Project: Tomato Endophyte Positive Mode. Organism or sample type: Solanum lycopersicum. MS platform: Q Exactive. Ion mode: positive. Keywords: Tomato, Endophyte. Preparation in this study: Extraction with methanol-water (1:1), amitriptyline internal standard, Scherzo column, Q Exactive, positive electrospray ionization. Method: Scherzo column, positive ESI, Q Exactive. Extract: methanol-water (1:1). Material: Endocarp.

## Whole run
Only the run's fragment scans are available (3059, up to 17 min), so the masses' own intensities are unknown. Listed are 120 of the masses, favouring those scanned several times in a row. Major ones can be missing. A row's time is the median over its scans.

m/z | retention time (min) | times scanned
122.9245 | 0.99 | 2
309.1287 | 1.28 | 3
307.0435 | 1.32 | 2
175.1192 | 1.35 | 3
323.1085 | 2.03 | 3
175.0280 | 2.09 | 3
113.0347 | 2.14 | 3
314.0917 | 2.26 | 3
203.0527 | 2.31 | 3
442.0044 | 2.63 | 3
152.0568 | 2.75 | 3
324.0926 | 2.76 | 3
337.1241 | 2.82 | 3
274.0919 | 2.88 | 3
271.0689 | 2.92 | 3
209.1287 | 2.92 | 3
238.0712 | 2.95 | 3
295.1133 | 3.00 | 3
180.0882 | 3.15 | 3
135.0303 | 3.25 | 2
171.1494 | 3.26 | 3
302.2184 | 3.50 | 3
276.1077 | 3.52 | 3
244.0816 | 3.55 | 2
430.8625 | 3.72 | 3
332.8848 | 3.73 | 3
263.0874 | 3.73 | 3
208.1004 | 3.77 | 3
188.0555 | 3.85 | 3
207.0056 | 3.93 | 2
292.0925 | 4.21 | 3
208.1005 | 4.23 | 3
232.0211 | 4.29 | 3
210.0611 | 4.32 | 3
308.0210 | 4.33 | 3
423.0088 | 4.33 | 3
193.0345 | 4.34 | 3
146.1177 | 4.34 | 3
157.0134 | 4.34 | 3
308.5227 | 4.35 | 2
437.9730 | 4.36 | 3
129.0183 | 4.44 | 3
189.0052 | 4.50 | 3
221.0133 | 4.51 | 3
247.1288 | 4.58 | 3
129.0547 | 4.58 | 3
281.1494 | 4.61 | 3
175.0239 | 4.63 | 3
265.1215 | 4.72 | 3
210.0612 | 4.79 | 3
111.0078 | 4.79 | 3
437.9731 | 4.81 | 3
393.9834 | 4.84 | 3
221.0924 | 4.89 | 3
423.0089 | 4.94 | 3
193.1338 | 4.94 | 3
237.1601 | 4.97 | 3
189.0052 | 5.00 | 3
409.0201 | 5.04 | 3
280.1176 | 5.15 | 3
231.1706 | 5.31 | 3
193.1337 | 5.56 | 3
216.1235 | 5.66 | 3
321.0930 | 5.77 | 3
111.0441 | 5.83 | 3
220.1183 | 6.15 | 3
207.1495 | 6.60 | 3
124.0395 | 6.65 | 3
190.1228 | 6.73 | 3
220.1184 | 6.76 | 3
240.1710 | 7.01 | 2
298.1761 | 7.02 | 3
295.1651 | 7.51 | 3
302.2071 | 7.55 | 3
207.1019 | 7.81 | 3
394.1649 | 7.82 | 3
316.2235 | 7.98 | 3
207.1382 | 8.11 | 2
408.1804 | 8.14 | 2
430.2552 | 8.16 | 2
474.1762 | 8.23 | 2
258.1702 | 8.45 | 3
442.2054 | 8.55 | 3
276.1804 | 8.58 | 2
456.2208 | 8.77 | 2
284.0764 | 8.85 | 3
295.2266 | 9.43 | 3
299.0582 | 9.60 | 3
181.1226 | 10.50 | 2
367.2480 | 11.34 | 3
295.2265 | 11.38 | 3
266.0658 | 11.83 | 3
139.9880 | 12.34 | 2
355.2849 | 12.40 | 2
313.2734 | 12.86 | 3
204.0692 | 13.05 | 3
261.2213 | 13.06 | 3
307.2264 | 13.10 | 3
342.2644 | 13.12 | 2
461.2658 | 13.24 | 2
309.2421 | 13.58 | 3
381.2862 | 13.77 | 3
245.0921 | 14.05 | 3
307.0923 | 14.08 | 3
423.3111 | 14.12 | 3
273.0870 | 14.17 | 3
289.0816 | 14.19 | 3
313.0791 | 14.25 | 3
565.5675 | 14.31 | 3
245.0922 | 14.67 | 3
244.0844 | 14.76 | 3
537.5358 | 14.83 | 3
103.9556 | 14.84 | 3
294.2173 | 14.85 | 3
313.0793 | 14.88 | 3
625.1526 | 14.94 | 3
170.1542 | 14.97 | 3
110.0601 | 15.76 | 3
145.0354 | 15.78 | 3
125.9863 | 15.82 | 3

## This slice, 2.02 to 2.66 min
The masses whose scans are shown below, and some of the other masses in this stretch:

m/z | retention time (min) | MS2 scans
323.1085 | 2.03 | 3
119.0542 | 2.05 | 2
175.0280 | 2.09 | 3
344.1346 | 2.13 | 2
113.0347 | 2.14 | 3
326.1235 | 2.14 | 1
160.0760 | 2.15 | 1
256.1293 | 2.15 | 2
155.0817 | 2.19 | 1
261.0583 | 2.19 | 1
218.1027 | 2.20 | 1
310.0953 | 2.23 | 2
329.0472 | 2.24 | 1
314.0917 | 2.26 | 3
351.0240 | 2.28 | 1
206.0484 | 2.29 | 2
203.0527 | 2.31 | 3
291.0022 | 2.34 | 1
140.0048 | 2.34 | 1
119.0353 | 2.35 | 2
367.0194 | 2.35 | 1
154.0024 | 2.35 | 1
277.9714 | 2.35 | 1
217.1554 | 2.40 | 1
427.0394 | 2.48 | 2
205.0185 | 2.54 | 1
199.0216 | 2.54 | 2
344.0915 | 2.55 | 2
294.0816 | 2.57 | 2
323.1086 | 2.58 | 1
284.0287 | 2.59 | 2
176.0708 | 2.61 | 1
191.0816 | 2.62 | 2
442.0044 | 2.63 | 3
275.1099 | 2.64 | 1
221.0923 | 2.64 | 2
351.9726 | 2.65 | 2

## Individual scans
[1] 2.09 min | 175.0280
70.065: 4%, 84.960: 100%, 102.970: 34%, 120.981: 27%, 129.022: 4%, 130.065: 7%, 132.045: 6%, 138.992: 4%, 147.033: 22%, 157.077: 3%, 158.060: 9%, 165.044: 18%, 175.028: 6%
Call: Probably not a sample metabolite as such: calcium adduct ion, CaC5H11O4+.

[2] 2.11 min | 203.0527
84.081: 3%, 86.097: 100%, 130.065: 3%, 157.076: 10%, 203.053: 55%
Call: Fragments with one fitting formula: 157.076 C10H9N2+.

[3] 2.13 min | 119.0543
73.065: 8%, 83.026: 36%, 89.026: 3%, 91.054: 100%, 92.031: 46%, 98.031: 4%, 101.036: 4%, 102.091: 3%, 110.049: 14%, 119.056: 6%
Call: Fragments with one fitting formula: 73.065 C4H9O+.

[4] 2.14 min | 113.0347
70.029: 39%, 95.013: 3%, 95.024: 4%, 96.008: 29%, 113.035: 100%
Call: Likely Uracil, O=c1cc[nH]c(=O)[nH]1 (C4H4N2O2, [M+H]+). Likely class: Diazines.
Possible structures for C4H4N2O2 [M+H]+ (probability):
80% Uracil, O=c1cc[nH]c(=O)[nH]1
20% other
Peaks:
m/z 70.029 C3H4NO+ (HNCO lost)
m/z 95.024 C4H3N2O+ (H2O lost)
m/z 96.008 C4H2NO2+ (NH3 lost)
m/z 113.035 precursor

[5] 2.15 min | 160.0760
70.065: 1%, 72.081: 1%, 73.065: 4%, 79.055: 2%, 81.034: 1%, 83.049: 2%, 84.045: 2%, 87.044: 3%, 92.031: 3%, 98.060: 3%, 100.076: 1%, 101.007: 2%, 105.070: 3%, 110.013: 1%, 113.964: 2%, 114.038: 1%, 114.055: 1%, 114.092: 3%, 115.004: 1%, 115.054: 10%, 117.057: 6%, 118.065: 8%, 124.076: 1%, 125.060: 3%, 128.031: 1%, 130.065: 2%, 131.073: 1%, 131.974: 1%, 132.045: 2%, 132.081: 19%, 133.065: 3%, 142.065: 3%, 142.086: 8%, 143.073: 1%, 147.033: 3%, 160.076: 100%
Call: Ion formula C10H10NO+; adduct and structure open.
Peaks:
m/z 79.055 C6H7+ (C4H3NO lost)
m/z 81.034 C5H5O+ (C5H5N lost)
m/z 83.049 C5H7O+ (C5H3N lost)
m/z 84.045 C4H6NO+ (C6H4 lost)
m/z 105.070 C8H9+ (C2HNO lost)
m/z 115.054 C9H7+ (CH3NO lost)
m/z 117.057 C8H7N+•
m/z 118.065 C8H8N+ (C2H2O lost)
m/z 130.065 C9H8N+ (CH2O lost)
m/z 132.045 C8H6NO+ (C2H4 lost)
m/z 132.081 C9H10N+ (CO lost)
m/z 133.065 C9H9O+ (HCN lost)
m/z 142.065 C10H8N+ (H2O lost)
m/z 160.076 precursor

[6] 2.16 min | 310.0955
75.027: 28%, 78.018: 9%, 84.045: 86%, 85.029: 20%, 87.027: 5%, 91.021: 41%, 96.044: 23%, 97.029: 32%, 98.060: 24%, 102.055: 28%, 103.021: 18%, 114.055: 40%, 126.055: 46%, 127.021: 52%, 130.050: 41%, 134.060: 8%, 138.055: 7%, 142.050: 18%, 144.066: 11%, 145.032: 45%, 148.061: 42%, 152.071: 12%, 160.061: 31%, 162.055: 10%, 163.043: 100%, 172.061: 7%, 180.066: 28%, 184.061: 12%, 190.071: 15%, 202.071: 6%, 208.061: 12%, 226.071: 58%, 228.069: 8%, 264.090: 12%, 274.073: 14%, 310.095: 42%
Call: Tentative composition C11H20NO7S+.
Peaks:
m/z 75.027 C3H7S+
m/z 84.045 C4H6NO+
m/z 85.029 C4H5O2+
m/z 87.027 C4H7S+
m/z 91.021 C3H7OS+
m/z 96.044 C5H6NO+
m/z 97.029 C5H5O2+
m/z 98.060 C5H8NO+
m/z 102.055 C4H8NO2+
m/z 103.021 C4H7OS+
m/z 114.055 C5H8NO2+
m/z 126.055 C6H8NO2+
m/z 127.021 C6H7OS+
m/z 130.050 C5H8NO3+
m/z 134.060 C8H8NO+
m/z 138.055 C7H8NO2+
m/z 142.050 C6H8NO3+
m/z 144.066 C6H10NO3+
m/z 145.032 C6H9O2S+
m/z 148.061 C5H10NO4+
m/z 152.071 C8H10NO2+
m/z 160.061 C6H10NO4+
m/z 162.055 C9H8NO2+
m/z 163.043 C6H11O3S+
m/z 172.061 C7H10NO4+
m/z 180.066 C9H10NO3+
m/z 184.061 C8H10NO4+
m/z 190.071 C7H12NO5+
m/z 202.071 C8H12NO5+
m/z 208.061 C10H10NO4+
m/z 226.071 C10H12NO5+
m/z 228.069 C10H14NO3S+
m/z 264.090 C10H18NO5S+ (CH2O2 lost)
m/z 310.095 precursor

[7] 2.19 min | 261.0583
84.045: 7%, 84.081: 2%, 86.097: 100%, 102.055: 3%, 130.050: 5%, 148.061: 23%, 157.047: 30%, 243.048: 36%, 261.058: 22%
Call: Losses from the precursor: H2O to 243.048. Fragments with one fitting formula: 84.045 C4H6NO+.

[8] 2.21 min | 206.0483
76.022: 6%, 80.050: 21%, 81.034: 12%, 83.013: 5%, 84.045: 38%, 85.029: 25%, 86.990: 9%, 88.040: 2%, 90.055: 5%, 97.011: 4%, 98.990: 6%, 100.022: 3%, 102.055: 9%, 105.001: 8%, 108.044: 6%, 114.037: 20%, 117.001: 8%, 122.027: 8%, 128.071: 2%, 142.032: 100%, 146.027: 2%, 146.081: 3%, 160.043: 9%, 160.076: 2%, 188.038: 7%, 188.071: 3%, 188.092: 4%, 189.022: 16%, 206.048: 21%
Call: Ion formula C7H12NO4S+; adduct and structure open. Likely class: Carboxylic acids and derivatives.
Peaks:
m/z 76.022 C2H6NS+
m/z 80.050 C5H6N+
m/z 81.034 C5H5O+
m/z 83.013 C4H3O2+
m/z 84.045 C4H6NO+
m/z 85.029 C4H5O2+
m/z 86.990 C3H3OS+
m/z 90.055 C3H8NO2+
m/z 97.011 C5H5S+
m/z 98.990 C4H3OS+
m/z 102.055 C4H8NO2+
m/z 105.001 C3H5O2S+
m/z 108.044 C6H6NO+
m/z 114.037 C5H8NS+ (C2H4O4 lost)
m/z 117.001 C4H5O2S+ (C3H7NO2 lost)
m/z 122.027 C3H8NO2S+ (C4H4O2 lost)
m/z 142.032 C6H8NOS+ (CH2O2 + H2O lost)
m/z 160.043 C6H10NO2S+ (CH2O2 lost)
m/z 188.038 C7H10NO3S+ (H2O lost)
m/z 189.022 C7H9O4S+ (NH3 lost)
m/z 206.048 precursor

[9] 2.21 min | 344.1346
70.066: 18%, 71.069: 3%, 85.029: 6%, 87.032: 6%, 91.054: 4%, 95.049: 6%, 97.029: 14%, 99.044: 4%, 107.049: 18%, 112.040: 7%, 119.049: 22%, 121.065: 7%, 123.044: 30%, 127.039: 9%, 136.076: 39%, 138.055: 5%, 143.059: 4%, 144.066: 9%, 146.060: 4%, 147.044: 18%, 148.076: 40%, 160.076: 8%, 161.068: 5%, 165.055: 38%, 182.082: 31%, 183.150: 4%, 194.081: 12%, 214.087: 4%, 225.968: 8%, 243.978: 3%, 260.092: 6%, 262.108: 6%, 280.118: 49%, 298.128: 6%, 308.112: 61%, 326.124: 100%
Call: Ion C15H22NO8+, likely [M+H]+ of C15H21NO8; structure open. Likely class: Carboxylic acids and derivatives.
Possible structures for C15H21NO8 [M+H]+ (probability):
18% N-(1-deoxy-fructopyranos-1-yl)-tyrosine betaine, O=C(O)C(Cc1ccc(O)cc1)NCC1(O)OCC(O)C(O)C1O
17% N-Fructosyl tyrosine, O=C(O)C(Cc1ccc(O)cc1)NCC1(O)OC(CO)C(O)C1O
3% O=C(O)C(Cc1ccc(O)cc1)NCC(=O)C(O)C(O)C(O)CO
62% other
Peaks:
m/z 70.066 C4H8N+
m/z 85.029 C4H5O2+
m/z 91.054 C7H7+
m/z 95.049 C6H7O+
m/z 97.029 C5H5O2+
m/z 99.044 C5H7O2+
m/z 107.049 C7H7O+
m/z 112.040 C5H6NO2+
m/z 119.049 C8H7O+
m/z 121.065 C8H9O+
m/z 123.044 C7H7O2+
m/z 127.039 C6H7O3+
m/z 136.076 C8H10NO+
m/z 138.055 C7H8NO2+
m/z 144.066 C6H10NO3+
m/z 147.044 C9H7O2+
m/z 148.076 C9H10NO+
m/z 160.076 C10H10NO+
m/z 165.055 C9H9O3+
m/z 182.082 C9H12NO3+
m/z 194.081 C10H12NO3+
m/z 214.087 C13H12NO2+
m/z 260.092 C14H14NO4+
m/z 262.108 C14H16NO4+
m/z 280.118 C14H18NO5+ (CH2O2 + H2O lost)
m/z 298.128 C14H20NO6+ (CH2O2 lost)
m/z 308.112 C15H18NO6+ (2 H2O lost)
m/z 326.124 C15H20NO7+ (H2O lost)

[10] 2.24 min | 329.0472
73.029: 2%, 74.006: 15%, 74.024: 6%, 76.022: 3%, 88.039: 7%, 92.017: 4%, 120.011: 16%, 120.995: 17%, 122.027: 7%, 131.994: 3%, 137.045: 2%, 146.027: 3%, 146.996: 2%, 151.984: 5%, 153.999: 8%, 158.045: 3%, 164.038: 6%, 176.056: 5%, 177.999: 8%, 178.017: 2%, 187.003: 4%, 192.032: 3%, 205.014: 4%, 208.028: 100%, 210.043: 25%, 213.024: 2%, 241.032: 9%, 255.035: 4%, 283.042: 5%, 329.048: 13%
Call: Ion C9H17N2O7S2+, likely [M+H]+ of C9H16N2O7S2; structure open. Likely class: Carboxylic acids and derivatives.
Possible structures for C9H16N2O7S2 [M+H]+ (probability):
19% NC(CSSCC(NC(=O)C(O)CO)C(=O)O)C(=O)O
5% NC(CSSCC(N)C(=O)OCC(O)C(=O)O)C(=O)O (in silico)
76% other
Peaks:
m/z 74.006 C2H4NS+
m/z 74.024 C2H4NO2+
m/z 88.039 C3H6NO2+
m/z 120.011 C3H6NO2S+
m/z 120.995 C3H5O3S+
m/z 122.027 C3H8NO2S+
m/z 164.038 C5H10NO3S+
m/z 187.003 C2H7N2O6S+
m/z 208.028 C6H10NO5S+
m/z 210.043 C6H12NO5S+
m/z 241.032 C6H13N2O4S2+ (C3H4O3 lost)
m/z 255.035 C8H15O5S2+ (CH2N2O2 lost)
m/z 283.042 C8H15N2O5S2+ (CH2O2 lost)
m/z 329.048 precursor

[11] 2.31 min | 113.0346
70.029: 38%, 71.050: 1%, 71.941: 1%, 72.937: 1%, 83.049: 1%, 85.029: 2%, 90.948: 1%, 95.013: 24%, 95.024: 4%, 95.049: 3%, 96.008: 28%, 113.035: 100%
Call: Likely Uracil, O=c1cc[nH]c(=O)[nH]1 (C4H4N2O2, [M+H]+). Likely class: Diazines.
Possible structures for C4H4N2O2 [M+H]+ (probability):
77% Uracil, O=c1cc[nH]c(=O)[nH]1
23% other
Peaks:
m/z 70.029 C3H4NO+ (HNCO lost)
m/z 95.024 C4H3N2O+ (H2O lost)
m/z 96.008 C4H2NO2+ (NH3 lost)
m/z 113.035 precursor

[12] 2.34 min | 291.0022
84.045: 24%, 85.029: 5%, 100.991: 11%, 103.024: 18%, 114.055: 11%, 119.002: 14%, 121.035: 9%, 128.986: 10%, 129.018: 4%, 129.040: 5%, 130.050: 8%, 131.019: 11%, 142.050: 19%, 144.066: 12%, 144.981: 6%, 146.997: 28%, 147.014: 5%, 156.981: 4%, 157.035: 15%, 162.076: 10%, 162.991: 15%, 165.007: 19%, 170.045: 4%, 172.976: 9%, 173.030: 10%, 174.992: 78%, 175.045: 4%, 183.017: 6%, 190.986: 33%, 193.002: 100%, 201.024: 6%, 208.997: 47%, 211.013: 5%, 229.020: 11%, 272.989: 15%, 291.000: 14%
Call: Fragments with one fitting formula: 142.050 C6H8NO3+, 84.045 C4H6NO+.

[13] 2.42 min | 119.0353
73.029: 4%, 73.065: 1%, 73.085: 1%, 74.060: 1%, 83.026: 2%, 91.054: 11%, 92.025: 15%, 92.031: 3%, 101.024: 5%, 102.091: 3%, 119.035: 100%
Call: Ion formula C5H3N4+; adduct and structure open. This scan alone may not settle the call.

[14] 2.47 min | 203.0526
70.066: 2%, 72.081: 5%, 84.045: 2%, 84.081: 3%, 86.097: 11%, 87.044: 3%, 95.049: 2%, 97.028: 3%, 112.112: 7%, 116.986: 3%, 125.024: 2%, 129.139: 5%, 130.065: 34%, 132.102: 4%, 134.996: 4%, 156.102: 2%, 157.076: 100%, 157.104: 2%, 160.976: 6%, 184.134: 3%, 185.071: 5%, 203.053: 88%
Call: Fragments with one fitting formula: 157.076 C10H9N2+, 130.065 C9H8N+.

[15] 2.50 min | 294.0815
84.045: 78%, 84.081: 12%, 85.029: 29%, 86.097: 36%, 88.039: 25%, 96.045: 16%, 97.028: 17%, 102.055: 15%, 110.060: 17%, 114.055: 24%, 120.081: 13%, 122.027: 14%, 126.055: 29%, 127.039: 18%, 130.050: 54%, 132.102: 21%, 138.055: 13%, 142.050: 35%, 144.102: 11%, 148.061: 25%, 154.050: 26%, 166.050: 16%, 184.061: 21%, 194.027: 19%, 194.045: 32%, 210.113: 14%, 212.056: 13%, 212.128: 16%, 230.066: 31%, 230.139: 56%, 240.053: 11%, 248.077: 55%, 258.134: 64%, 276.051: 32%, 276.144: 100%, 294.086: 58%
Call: Losses from the precursor: CH2O2 to 248.077, CH2O2 + H2O to 230.066. Fragments with one fitting formula: 154.050 C7H8NO3+, 142.050 C6H8NO3+, 138.055 C7H8NO2+, 132.102 C6H14NO2+, 130.050 C5H8NO3+, 127.039 C6H7O3+, 126.055 C6H8NO2+, 114.055 C5H8NO2+, 110.060 C6H8NO+, 102.055 C4H8NO2+, 97.028 C5H5O2+, 96.045 C5H6NO+, 88.039 C3H6NO2+, 86.097 C5H12N+, 85.029 C4H5O2+, 84.081 C5H10N+, 84.045 C4H6NO+.

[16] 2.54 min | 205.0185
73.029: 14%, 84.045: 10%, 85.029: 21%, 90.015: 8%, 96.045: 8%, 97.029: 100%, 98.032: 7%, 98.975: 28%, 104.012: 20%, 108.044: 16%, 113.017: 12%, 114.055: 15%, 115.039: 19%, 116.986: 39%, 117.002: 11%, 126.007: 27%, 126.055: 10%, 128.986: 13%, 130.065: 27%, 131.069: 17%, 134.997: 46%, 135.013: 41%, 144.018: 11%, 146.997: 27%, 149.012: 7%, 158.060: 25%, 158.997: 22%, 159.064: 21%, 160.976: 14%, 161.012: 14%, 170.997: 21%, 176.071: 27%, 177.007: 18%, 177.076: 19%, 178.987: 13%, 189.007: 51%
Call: Fragments with one fitting formula: 115.039 C5H7O3+, 97.029 C5H5O2+, 85.029 C4H5O2+, 73.029 C3H5O2+.

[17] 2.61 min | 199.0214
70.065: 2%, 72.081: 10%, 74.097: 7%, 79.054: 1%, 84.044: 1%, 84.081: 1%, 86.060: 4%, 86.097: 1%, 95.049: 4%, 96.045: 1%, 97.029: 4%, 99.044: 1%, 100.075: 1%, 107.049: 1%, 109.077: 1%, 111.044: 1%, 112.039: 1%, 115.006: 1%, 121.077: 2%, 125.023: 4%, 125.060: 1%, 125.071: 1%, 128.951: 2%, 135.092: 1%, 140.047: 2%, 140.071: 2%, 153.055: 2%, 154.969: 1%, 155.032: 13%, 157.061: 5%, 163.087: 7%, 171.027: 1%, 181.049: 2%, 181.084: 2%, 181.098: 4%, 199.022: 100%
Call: Losses from the precursor: CO2 to 155.032. Fragments with one fitting formula: 99.044 C5H7O2+, 97.029 C5H5O2+.

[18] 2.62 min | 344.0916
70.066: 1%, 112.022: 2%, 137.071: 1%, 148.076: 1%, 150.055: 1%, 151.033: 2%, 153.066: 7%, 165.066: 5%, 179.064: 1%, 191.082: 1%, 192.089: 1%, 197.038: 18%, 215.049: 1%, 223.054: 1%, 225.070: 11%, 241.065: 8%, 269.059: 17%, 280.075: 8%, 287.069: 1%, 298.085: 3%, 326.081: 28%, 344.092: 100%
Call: Ion C13H18N3O6S+, likely [M+H]+ of C13H17N3O6S; structure open.
Peaks:
m/z 112.022 C5H6NS+
m/z 137.071 C7H9N2O+
m/z 151.033 C7H7N2S+
m/z 153.066 C7H9N2O2+
m/z 165.066 C8H9N2O2+
m/z 191.082 C10H11N2O2+
m/z 197.038 C8H9N2O2S+
m/z 215.049 C8H11N2O3S+
m/z 223.054 C10H11N2O2S+
m/z 225.070 C10H13N2O2S+
m/z 241.065 C10H13N2O3S+
m/z 269.059 C11H13N2O4S+ (C2H5NO2 lost)
m/z 280.075 C12H14N3O3S+ (CH2O2 + H2O lost)
m/z 298.085 C12H16N3O4S+ (CH2O2 lost)
m/z 326.081 C13H16N3O5S+ (H2O lost)
m/z 344.092 precursor

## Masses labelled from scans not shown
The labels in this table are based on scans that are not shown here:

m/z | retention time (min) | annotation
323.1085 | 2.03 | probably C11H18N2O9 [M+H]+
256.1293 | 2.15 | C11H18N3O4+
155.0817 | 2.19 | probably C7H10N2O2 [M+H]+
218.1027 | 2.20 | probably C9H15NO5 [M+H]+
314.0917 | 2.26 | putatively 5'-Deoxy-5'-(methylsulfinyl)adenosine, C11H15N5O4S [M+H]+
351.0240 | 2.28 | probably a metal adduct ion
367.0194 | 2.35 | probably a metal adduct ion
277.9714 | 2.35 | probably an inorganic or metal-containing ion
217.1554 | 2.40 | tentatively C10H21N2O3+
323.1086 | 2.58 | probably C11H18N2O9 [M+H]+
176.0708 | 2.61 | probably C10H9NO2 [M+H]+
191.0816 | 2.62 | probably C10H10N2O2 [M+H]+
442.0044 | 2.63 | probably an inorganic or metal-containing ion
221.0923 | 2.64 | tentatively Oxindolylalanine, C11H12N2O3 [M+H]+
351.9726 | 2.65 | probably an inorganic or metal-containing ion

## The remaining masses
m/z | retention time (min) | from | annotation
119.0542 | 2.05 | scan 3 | no label
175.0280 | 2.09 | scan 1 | probably a calcium adduct ion
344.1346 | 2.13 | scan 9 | probably C15H21NO8 [M+H]+
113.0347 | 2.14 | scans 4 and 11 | likely Uracil, C4H4N2O2 [M+H]+
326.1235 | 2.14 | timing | probably [M+H-H2O]+ of the molecule that gives 344.1346 (C15H21NO8)
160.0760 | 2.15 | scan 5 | C10H10NO+
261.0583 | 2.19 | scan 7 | no label
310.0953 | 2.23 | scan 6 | tentatively C11H20NO7S+
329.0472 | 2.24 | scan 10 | probably C9H16N2O7S2 [M+H]+
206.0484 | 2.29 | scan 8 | C7H12NO4S+
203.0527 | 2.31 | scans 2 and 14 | no label
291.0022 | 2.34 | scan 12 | no label
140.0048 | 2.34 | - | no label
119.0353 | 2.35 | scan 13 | probably C5H3N4+
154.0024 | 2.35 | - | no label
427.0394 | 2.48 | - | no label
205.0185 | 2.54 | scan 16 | no label
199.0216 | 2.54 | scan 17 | no label
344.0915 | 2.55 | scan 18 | probably C13H17N3O6S [M+H]+
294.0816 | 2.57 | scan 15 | no label
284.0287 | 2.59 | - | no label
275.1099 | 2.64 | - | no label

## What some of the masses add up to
- At 2.13 min, 2 masses probably come from one molecule, C15H21NO8: 344.1346 [M+H]+ and 326.1235 [M+H-H2O]+.